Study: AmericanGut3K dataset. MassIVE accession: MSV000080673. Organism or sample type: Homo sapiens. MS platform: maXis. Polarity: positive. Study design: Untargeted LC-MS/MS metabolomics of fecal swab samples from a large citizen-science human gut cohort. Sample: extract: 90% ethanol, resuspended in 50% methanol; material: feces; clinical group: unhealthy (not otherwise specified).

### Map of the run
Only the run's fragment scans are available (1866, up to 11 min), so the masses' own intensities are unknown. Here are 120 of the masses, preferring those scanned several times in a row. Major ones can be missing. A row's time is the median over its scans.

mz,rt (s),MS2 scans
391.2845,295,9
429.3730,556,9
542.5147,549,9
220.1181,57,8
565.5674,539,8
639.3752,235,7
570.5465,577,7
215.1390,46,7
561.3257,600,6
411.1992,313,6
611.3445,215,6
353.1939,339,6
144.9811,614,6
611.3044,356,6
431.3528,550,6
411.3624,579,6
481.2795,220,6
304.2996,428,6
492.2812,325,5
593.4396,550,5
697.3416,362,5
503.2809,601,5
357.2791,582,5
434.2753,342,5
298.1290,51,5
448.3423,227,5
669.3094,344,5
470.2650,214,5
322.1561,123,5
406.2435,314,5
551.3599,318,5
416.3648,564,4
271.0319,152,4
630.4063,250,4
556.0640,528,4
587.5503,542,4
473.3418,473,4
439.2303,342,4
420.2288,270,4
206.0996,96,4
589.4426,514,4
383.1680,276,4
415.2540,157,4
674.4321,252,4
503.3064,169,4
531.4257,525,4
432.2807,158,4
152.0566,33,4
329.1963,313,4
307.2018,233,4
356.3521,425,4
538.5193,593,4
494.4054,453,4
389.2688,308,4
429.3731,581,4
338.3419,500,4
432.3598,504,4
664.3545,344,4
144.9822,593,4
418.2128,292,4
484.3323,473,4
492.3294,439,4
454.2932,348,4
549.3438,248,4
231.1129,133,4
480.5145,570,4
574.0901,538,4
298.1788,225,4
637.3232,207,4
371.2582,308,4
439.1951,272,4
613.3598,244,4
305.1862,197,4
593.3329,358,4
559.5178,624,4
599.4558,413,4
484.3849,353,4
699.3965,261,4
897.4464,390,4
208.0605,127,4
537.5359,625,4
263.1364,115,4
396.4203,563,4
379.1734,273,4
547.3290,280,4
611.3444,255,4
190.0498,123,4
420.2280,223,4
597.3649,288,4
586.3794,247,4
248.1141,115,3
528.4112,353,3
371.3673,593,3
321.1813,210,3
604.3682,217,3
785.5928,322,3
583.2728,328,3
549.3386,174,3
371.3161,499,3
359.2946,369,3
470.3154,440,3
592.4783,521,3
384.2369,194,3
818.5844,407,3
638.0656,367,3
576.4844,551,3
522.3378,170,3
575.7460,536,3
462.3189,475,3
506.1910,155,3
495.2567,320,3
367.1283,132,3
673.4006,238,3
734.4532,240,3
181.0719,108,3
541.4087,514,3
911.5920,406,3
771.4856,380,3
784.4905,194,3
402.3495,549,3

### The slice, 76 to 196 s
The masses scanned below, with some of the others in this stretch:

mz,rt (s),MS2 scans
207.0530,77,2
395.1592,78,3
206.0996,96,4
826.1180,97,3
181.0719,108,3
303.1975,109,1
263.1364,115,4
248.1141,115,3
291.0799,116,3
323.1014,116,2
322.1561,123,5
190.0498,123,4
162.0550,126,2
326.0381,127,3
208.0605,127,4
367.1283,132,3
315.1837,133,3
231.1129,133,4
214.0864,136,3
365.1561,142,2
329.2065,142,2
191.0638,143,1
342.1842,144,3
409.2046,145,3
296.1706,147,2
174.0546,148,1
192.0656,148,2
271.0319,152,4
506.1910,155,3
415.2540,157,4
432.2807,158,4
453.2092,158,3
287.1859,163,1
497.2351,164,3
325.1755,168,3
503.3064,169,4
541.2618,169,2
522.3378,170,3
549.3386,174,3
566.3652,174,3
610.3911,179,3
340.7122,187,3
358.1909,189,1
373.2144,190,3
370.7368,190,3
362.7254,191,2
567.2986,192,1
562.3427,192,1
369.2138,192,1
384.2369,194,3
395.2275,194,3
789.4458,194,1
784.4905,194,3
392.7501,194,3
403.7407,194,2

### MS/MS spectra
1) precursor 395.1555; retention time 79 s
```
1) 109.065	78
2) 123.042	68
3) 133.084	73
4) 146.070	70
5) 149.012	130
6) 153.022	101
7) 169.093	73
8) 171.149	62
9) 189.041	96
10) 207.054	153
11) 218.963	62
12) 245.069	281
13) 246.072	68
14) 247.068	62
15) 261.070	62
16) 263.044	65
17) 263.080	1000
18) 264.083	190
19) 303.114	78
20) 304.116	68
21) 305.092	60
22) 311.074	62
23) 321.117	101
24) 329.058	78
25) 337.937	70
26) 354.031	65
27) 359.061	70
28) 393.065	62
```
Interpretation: By mass alone: 171.149 C9H19N2O+, 109.065 C7H9O+. Formula: undetermined. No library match.

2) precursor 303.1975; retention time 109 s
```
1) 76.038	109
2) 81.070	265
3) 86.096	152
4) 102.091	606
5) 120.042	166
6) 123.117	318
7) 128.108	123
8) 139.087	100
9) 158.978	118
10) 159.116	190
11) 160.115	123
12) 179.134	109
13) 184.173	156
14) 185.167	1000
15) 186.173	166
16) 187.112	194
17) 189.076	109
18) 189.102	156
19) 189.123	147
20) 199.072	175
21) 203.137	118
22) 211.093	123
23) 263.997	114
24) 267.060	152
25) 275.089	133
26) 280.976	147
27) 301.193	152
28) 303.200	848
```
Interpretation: By mass alone: 123.117 C9H15+, 81.070 C6H9+. Formula: undetermined. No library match.

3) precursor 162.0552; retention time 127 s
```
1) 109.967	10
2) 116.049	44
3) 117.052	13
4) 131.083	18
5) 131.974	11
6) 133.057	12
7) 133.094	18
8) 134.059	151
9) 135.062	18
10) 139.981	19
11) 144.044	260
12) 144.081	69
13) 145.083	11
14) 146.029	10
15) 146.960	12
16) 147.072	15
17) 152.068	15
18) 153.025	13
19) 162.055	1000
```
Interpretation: The ion is C9H8NO2+. May be an in-source fragment.
Peak assignments:
- 162.055 C9H8NO2+ precursor
- 144.044 C9H6NO+ (H2O lost)
- 134.059 C8H8NO+ (CO lost)
- 116.049 C8H6N+ (CH2O2 lost)

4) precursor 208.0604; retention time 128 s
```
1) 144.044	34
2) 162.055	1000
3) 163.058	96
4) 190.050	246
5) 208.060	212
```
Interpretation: C10H10NO4+; most likely C10H9NO4 as [M+H]+. No structure assigned.
Candidates for C10H9NO4 [M+H]+, with the chance of each:
- 2-(6-hydroxy-2-oxo-1,3-dihydroindol-3-yl)acetic acid, O=C(O)CC1C(=O)Nc2cc(O)ccc21, p=0.08
- 2-(7-hydroxy-2-oxo-1,3-dihydroindol-3-yl)acetic acid, O=C(O)CC1C(=O)Nc2c(O)cccc21, p=0.07
- 2-(5-hydroxy-2-oxo-1,3-dihydroindol-3-yl)acetic acid, O=C(O)CC1C(=O)Nc2ccc(O)cc21 (in silico), p=0.05
- other, p=0.80
Peak assignments:
- 208.060 C10H10NO4+ precursor
- 190.050 C10H8NO3+ (H2O lost)
- 162.055 C9H8NO2+ (CH2O2 lost)

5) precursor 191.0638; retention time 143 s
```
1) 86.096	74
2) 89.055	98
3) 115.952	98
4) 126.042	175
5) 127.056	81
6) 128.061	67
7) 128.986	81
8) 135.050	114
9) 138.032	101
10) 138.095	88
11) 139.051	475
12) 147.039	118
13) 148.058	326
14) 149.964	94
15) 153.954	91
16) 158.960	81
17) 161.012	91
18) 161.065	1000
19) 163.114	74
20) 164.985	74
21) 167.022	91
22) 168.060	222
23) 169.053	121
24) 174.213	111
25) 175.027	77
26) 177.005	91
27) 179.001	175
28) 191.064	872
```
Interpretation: Losses from the precursor: HNCO to 148.058. Formula: undetermined. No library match.

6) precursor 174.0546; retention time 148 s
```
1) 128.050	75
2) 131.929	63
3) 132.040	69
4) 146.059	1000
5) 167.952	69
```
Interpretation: C10H8NO2+; most likely C10H7NO2 as [M+H]+. No structure assigned.
Peak assignments:
- 146.059 C9H8NO+ (CO lost)

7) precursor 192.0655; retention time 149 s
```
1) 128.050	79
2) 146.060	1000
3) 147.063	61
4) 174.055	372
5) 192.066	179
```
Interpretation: The ion is C10H10NO3+. Likely class: Indoles and derivatives.
Peak assignments:
- 192.066 C10H10NO3+ precursor
- 174.055 C10H8NO2+ (H2O lost)
- 146.060 C9H8NO+ (CH2O2 lost)
- 128.050 C9H6N+ (CH2O2 + H2O lost)

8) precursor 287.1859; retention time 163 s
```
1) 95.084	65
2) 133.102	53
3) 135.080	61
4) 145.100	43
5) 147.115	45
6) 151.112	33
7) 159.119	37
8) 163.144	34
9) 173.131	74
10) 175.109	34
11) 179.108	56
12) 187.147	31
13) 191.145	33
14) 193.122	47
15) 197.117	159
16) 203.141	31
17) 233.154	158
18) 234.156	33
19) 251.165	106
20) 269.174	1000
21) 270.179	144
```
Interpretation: C15H27O5+; most likely C15H26O5 as [M+H]+. No structure assigned.
Peak assignments:
- 269.174 C15H25O4+ (H2O lost)
- 233.154 C15H21O2+ (3 H2O lost)
- 197.117 C11H17O3+ (C4H10O2 lost)
- 193.122 C12H17O2+
- 173.131 C13H17+
- 145.100 C11H13+
- 135.080 C9H11O+
- 133.102 C10H13+

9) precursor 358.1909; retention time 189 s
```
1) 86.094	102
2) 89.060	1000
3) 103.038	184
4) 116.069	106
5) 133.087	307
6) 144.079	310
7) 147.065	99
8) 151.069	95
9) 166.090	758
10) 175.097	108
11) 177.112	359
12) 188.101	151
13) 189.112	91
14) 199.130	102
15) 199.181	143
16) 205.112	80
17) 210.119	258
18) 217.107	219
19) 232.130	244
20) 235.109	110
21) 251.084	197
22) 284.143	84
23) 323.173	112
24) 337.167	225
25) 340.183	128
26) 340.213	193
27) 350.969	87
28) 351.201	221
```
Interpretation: By mass alone: 147.065 C6H11O4+, 89.060 C4H9O2+. Often a marker: 89.060 (polyethylene glycol unit); isomers are possible. Formula: undetermined. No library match.

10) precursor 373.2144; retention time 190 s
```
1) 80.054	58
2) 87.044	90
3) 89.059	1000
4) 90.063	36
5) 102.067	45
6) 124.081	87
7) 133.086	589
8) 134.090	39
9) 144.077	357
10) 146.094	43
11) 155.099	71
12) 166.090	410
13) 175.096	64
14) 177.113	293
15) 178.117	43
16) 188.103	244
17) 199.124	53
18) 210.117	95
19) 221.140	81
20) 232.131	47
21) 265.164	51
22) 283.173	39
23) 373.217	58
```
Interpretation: Likely magnesium adduct ion: MgC11H33N4O8+.

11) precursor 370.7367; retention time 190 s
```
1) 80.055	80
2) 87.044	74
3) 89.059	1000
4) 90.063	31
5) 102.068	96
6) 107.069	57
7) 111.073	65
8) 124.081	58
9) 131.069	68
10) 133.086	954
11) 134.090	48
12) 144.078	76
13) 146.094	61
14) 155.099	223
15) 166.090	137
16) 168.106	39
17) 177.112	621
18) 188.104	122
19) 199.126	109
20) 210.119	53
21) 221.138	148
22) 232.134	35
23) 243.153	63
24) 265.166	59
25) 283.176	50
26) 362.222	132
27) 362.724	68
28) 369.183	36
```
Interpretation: By mass alone: 133.086 C6H13O3+, 87.044 C4H7O2+. Often a marker: 133.086 (polyethylene glycol unit); isomers are possible. Formula: undetermined. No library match.

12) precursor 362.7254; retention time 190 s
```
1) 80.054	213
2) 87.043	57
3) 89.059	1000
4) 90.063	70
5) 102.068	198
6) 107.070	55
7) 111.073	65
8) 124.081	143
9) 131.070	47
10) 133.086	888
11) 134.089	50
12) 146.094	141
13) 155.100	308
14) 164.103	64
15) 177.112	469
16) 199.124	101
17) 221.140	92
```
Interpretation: By mass alone: 133.086 C6H13O3+, 107.070 C4H11O3+, 89.059 C4H9O2+. Often a marker: 133.086 (polyethylene glycol unit), 89.059 (polyethylene glycol unit); isomers are possible. Formula: undetermined. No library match.

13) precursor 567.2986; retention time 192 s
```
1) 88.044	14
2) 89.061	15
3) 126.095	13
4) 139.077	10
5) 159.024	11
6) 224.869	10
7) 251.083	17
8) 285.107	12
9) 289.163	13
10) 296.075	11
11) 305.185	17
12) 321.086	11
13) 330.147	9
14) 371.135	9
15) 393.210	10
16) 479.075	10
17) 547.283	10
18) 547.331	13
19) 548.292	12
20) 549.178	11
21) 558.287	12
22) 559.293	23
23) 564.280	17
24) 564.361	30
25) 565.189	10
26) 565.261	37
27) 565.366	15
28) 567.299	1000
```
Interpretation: The ion is C24H48NaO13+. This ion alone may not settle the call.

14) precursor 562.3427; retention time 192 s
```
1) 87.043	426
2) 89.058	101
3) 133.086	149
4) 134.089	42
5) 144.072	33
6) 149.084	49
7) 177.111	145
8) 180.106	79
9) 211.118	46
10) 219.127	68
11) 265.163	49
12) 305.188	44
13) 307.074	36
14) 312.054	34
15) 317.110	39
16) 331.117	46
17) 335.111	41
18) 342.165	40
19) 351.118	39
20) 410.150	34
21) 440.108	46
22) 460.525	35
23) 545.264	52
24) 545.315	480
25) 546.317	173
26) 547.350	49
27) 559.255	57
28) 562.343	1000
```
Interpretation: Ion formula probably C24H52NO13+.
Peak assignments:
- 562.343 C24H52NO13+ precursor
- 545.315 C24H49O13+ (NH3 lost)
- 265.163 C12H25O6+
- 211.118 C8H19O6+
- 149.084 C9H11NO+•
- 133.086 C6H13O3+
- 87.043 C4H7O2+

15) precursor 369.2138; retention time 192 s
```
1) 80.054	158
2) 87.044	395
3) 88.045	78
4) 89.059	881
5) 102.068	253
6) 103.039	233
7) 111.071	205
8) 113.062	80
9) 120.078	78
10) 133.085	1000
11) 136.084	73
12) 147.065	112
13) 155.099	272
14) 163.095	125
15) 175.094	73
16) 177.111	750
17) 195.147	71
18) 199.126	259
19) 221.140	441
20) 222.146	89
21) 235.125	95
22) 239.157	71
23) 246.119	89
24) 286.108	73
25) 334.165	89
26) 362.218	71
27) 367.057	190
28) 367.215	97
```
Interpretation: Likely magnesium adduct ion: MgC15H36NO5Cl+.

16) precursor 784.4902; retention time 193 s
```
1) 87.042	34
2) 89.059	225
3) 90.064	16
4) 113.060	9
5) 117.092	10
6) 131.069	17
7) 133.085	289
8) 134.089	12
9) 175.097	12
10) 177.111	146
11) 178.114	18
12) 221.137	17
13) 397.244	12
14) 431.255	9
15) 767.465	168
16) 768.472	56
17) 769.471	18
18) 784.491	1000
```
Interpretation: [M+NH4]+ of C34H70O18, probably HO-PEG17-OH, OCCOCCOCCOCCOCCOCCOCCOCCOCCOCCOCCOCCOCCOCCOCCOCCOCCO.
Candidates for C34H70O18 [M+NH4]+, with the chance of each:
- HO-PEG17-OH, OCCOCCOCCOCCOCCOCCOCCOCCOCCOCCOCCOCCOCCOCCOCCOCCOCCO, p=0.80
- other, p=0.20
Peak assignments:
- 784.491 C34H74NO18+ precursor
- 767.465 C34H71O18+ (NH3 lost)
- 221.137 C10H21O5+ from *CCOCCOCCOCCOCCO
- 177.111 C8H17O4+ from *CCOCCOCCOCCO
- 175.097 C8H15O4+
- 133.085 C6H13O3+ from *CCOCCOCCO
- 89.059 C4H9O2+ from *CCOCCO

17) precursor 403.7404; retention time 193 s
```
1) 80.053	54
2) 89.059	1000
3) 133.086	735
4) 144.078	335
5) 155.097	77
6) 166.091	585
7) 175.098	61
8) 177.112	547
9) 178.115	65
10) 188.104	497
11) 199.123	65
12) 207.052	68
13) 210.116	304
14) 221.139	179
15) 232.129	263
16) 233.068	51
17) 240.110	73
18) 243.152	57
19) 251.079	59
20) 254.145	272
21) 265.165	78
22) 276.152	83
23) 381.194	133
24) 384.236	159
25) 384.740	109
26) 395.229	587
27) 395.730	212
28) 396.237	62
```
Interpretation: By mass alone: 133.086 C6H13O3+, 89.059 C4H9O2+. Often a marker: 133.086 (polyethylene glycol unit), 89.059 (polyethylene glycol unit); isomers are possible. Formula: undetermined. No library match.

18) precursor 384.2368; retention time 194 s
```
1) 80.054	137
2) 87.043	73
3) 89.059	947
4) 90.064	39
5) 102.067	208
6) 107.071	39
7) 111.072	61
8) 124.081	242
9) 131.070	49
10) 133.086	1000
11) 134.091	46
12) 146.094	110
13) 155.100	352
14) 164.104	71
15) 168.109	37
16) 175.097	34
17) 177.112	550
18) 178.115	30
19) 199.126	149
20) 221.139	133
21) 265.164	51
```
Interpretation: Ion formula probably C20H34NO6+. A better scan would help confirm this.
Peak assignments:
- 265.164 C12H25O6+
- 221.139 C10H21O5+
- 177.112 C8H17O4+
- 133.086 C6H13O3+
- 131.070 C6H11O3+
- 89.059 C4H9O2+
- 87.043 C4H7O2+

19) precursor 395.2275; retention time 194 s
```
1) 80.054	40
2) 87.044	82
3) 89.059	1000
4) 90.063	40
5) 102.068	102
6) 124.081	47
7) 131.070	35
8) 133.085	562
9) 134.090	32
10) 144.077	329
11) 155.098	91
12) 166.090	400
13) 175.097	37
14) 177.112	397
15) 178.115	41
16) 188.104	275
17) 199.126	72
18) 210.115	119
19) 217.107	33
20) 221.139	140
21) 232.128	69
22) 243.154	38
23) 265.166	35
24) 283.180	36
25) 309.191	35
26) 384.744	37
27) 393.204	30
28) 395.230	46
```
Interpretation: Ion formula probably C18H35O9+. This ion alone may not settle the call.
Peak assignments:
- 395.230 C18H35O9+ precursor
- 177.112 C8H17O4+
- 133.085 C6H13O3+
- 89.059 C4H9O2+
- 87.044 C4H7O2+

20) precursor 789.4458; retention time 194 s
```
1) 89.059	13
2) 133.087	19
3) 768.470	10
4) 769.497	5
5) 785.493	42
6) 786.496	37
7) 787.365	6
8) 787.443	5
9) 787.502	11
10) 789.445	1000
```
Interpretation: Elutes with scan 16, and together they fit one molecule, C34H70O18, as [M+NH4]+ there and [M+Na]+ here. That would make the ion C34H70NaO18+.

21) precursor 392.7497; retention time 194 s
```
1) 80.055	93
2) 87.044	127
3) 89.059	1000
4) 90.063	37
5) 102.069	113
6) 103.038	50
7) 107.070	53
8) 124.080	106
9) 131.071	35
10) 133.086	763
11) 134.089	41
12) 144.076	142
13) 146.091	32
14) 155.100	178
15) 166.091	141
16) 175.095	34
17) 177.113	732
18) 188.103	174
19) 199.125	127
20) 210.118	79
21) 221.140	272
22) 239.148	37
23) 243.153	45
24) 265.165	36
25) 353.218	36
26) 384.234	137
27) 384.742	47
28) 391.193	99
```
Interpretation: By mass alone: 107.070 C4H11O3+, 89.059 C4H9O2+, 87.044 C4H7O2+. Often a marker: 89.059 (polyethylene glycol unit); isomers are possible. Formula: undetermined. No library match.

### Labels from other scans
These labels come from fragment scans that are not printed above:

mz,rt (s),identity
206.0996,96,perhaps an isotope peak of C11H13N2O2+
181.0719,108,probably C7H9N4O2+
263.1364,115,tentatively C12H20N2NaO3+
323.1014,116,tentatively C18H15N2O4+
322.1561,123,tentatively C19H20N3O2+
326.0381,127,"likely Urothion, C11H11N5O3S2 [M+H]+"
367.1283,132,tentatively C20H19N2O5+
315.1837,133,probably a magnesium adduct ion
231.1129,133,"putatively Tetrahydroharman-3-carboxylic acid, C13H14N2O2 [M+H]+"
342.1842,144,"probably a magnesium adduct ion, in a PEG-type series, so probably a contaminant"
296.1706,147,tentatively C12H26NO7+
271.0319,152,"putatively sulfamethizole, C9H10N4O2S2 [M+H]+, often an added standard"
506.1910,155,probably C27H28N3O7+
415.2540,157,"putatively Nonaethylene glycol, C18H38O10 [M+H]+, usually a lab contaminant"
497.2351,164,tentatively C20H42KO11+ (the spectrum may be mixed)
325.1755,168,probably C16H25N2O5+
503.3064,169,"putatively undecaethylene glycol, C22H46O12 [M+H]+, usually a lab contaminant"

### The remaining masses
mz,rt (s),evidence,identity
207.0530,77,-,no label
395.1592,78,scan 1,no label
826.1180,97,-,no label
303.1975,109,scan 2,no label
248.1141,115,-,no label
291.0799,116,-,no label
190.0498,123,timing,probably [M+H-H2O]+ of the molecule that gives 208.0605 (C10H9NO4)
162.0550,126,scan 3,C9H8NO2+
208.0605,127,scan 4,probably C10H9NO4 [M+H]+
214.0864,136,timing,probably [M+H-NH3]+ of the molecule that gives 231.1129 (putatively Tetrahydroharman-3-carboxylic acid)
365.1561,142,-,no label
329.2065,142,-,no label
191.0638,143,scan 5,no label
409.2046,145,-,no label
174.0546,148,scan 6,probably C10H7NO2 [M+H]+
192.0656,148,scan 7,C10H10NO3+
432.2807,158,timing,"probably [M+NH4]+ of the molecule that gives 415.2540 (putatively Nonaethylene glycol), usually a lab contaminant"
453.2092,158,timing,"probably [M+K]+ of the molecule that gives 415.2540 (putatively Nonaethylene glycol), usually a lab contaminant"
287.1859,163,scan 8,probably C15H26O5 [M+H]+
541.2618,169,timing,"probably [M+K]+ of the molecule that gives 503.3064 (putatively undecaethylene glycol), usually a lab contaminant"
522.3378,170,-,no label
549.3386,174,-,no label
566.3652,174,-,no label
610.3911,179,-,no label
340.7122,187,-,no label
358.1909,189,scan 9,no label
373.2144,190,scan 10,probably a magnesium adduct ion
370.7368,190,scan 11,no label
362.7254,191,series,"probably a PEG-type polymer or detergent, in a series 44.026 Da apart in neutral mass"
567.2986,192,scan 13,probably C24H48NaO13+
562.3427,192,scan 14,tentatively C24H52NO13+
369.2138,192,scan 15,"probably a magnesium adduct ion, in a PEG-type series, so probably a contaminant"
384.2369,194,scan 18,tentatively C20H34NO6+
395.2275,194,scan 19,tentatively C18H35O9+
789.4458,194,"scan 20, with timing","probably [M+Na]+ of the molecule that gives 784.4905 (likely HO-PEG17-OH), usually a lab contaminant"
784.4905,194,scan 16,"likely HO-PEG17-OH, C34H70O18 [M+NH4]+, usually a lab contaminant"
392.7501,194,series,"probably a PEG-type polymer or detergent, in a series 44.026 Da apart in neutral mass"
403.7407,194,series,"probably a PEG-type polymer or detergent, in a series 44.026 Da apart in neutral mass"

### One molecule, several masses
- At 127 s, 2 masses probably come from one molecule, C10H9NO4: 208.0605 [M+H]+ and 190.0498 [M+H-H2O]+.
- At 133 s, 2 masses probably come from one molecule, putatively Tetrahydroharman-3-carboxylic acid (C13H14N2O2): 231.1129 [M+H]+ and 214.0864 [M+H-NH3]+.
- At 157 s, 3 masses probably come from one molecule, putatively Nonaethylene glycol (C18H38O10), usually a lab contaminant: 415.2540 [M+H]+, 432.2807 [M+NH4]+ and 453.2092 [M+K]+.
- At 169 s, 2 masses probably come from one molecule, putatively undecaethylene glycol (C22H46O12), usually a lab contaminant: 503.3064 [M+H]+ and 541.2618 [M+K]+.
- At 194 s, 2 masses probably come from one molecule, likely HO-PEG17-OH (C34H70O18), usually a lab contaminant: 784.4905 [M+NH4]+ and 789.4458 [M+Na]+.